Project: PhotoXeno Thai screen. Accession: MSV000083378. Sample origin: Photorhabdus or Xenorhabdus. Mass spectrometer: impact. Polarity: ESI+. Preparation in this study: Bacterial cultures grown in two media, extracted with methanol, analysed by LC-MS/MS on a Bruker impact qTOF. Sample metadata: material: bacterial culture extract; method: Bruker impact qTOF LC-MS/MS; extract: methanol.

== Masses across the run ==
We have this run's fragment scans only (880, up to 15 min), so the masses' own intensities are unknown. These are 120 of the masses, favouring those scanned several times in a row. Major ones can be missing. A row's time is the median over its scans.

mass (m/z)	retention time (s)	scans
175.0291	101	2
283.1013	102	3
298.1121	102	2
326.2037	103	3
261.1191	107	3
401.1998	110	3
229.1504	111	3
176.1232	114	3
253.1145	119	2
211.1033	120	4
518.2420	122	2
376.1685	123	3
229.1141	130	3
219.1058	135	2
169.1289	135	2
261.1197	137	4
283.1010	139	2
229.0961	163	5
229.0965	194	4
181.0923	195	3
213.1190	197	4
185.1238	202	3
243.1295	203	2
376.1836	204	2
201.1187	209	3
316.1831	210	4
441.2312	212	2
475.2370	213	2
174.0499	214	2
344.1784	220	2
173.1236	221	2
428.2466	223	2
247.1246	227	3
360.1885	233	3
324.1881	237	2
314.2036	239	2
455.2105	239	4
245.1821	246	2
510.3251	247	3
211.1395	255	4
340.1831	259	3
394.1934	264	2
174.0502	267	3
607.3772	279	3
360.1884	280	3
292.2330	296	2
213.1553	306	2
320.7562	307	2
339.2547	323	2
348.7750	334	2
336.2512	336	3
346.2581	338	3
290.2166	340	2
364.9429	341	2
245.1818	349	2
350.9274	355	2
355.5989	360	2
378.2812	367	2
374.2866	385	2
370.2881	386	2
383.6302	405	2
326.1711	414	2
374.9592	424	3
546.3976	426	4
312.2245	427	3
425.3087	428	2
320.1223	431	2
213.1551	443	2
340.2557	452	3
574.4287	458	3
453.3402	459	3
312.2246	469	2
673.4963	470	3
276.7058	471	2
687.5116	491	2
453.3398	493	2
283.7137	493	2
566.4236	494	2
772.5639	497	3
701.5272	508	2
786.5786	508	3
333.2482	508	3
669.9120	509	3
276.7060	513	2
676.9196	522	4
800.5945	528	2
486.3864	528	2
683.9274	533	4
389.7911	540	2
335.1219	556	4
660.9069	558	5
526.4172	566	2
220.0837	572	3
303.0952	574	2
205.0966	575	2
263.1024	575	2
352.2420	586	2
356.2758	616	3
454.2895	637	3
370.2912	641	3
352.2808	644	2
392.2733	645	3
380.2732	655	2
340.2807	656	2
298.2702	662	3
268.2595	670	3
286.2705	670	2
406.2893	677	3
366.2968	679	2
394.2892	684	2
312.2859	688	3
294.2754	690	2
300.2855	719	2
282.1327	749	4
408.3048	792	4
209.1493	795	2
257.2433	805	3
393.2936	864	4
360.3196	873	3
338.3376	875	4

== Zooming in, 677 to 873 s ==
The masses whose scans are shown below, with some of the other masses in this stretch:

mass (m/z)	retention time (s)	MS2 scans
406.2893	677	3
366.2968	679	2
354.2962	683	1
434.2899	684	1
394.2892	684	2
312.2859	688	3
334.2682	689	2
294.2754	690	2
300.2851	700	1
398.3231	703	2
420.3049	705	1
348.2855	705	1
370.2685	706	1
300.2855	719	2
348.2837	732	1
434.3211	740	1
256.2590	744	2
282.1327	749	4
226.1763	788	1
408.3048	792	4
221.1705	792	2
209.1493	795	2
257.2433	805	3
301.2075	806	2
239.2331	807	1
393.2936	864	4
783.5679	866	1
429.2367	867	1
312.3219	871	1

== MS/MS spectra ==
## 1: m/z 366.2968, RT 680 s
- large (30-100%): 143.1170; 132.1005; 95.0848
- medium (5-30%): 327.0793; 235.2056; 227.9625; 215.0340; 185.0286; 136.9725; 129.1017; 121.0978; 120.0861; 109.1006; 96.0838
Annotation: Tentative composition C22H40NO3+. Much of the strong signal is not assigned to this ion.

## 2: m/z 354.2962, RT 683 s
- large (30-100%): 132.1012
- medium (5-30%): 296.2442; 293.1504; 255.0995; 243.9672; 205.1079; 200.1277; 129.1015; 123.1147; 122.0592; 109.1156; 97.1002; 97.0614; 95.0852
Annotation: Tentative composition C21H40NO3+. Estimated probability 0.81.
Peak assignments: 95.0852: C7H11+; 97.1002: C7H13+; 122.0592: C7H8NO+; 123.1147: C9H15+; 132.1012: C6H14NO2+; 200.1277: C10H18NO3+

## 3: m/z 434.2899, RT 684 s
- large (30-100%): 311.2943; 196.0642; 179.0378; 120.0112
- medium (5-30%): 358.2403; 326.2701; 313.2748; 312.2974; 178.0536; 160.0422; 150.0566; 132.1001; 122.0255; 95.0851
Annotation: [M+H]+ of C22H43NO5S; a weak lead is CCCCCCCCCCCCCCCC(=O)NC(CSCC(O)CO)C(=O)O or something close to it. Estimated probability 0.59. Class: Carboxylic acids and derivatives.
Peak assignments: 95.0851: C7H11+; 120.0112: C3H6NO2S+; 122.0255: C3H8NO2S+; 132.1001: C6H14NO2+; 150.0566: C5H12NO2S+; 160.0422: C6H10NO2S+; 178.0536: C6H12NO3S+; 179.0378: C6H11O4S+; 196.0642: C6H14NO4S+; 311.2943: C20H39O2+; 313.2748: C19H37O3+; 326.2701: C19H36NO3+; 358.2403: C19H36NO3S+

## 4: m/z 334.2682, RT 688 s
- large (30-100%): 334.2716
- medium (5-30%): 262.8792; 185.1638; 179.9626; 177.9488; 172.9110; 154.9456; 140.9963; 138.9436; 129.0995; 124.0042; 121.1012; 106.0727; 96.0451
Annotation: Tentative composition C19H37NNaO2+. This ion alone may not settle the call.

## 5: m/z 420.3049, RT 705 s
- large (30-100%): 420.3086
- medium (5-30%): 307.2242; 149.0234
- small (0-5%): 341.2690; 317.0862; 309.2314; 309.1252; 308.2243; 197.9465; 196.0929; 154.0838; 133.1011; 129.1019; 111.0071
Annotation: Tentative composition C23H43NNaO4+. This ion alone may not settle the call.

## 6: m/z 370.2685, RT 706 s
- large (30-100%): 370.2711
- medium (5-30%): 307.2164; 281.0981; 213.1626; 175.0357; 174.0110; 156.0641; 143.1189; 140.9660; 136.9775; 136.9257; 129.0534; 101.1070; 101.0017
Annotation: Composition C22H37NNaO2+; not identified further. This ion alone may not settle the call.

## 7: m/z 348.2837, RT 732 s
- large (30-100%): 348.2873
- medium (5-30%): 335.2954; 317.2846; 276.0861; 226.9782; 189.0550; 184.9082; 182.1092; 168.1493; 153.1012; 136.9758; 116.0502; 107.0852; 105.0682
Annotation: Composition C20H39NNaO2+; not identified further. This ion alone may not settle the call.

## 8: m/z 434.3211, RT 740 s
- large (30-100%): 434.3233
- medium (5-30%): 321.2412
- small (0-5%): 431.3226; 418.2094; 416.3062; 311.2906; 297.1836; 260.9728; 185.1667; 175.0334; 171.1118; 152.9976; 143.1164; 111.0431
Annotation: Composition C24H45NNaO4+; not identified further. This scan alone may not settle the call.

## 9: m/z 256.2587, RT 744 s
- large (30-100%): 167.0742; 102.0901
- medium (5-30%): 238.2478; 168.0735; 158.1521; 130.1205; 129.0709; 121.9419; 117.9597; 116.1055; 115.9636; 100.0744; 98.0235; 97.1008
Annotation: Tentative composition C16H34NO+. This scan alone may not settle the call. Estimated probability 0.69.
Peak assignments: 97.1008: C7H13+; 100.0744: C5H10NO+; 102.0901: C5H12NO+; 116.1055: C6H14NO+; 130.1205: C7H16NO+; 158.1521: C9H20NO+

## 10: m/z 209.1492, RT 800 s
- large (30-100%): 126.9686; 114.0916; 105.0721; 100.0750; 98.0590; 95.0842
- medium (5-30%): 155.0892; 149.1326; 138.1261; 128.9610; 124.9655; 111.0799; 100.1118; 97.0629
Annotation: Small ions: 100.1118 C6H14N+.

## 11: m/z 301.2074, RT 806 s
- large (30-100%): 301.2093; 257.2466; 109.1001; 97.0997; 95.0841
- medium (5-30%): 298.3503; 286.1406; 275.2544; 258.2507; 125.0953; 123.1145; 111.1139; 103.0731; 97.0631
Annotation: Small ions: 97.0997 C7H13+.

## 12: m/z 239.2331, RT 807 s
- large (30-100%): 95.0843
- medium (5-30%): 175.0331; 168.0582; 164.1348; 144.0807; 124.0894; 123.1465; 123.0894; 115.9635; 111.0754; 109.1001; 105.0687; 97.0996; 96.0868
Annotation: Small ions: 97.0996 C7H13+. Formula candidates: C16H31O+ 0.22.

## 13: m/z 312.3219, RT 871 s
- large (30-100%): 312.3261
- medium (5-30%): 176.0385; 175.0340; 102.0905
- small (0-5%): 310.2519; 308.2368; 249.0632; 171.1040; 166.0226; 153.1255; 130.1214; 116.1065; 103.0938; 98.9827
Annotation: Tentative composition C20H42NO+. This scan alone may not settle the call.

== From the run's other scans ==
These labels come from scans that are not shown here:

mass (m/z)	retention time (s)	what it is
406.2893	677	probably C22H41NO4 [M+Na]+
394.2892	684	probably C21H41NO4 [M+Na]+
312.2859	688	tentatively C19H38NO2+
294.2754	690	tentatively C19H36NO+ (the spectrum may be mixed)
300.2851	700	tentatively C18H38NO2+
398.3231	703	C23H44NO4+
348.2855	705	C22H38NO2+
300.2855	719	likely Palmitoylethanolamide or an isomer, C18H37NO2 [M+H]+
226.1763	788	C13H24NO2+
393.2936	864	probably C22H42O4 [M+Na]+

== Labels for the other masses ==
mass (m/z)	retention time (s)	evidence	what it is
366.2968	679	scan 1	tentatively C22H40NO3+ (the spectrum may be mixed)
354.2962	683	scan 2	tentatively C21H40NO3+
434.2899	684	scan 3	tentatively CCCCCCCCCCCCCCCC(=O)NC(CSCC(O)CO)C(=O)O or an isomer, C22H43NO5S [M+H]+
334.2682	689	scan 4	tentatively C19H37NNaO2+
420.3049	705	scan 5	tentatively C23H43NNaO4+
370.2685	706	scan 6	probably C22H37NNaO2+
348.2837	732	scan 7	probably C20H39NNaO2+
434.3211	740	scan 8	probably C24H45NNaO4+
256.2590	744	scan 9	tentatively C16H34NO+
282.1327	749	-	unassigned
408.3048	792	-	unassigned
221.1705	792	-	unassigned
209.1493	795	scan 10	unassigned
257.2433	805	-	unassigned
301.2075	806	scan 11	unassigned
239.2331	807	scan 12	unassigned
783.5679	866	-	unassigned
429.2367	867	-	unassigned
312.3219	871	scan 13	tentatively C20H42NO+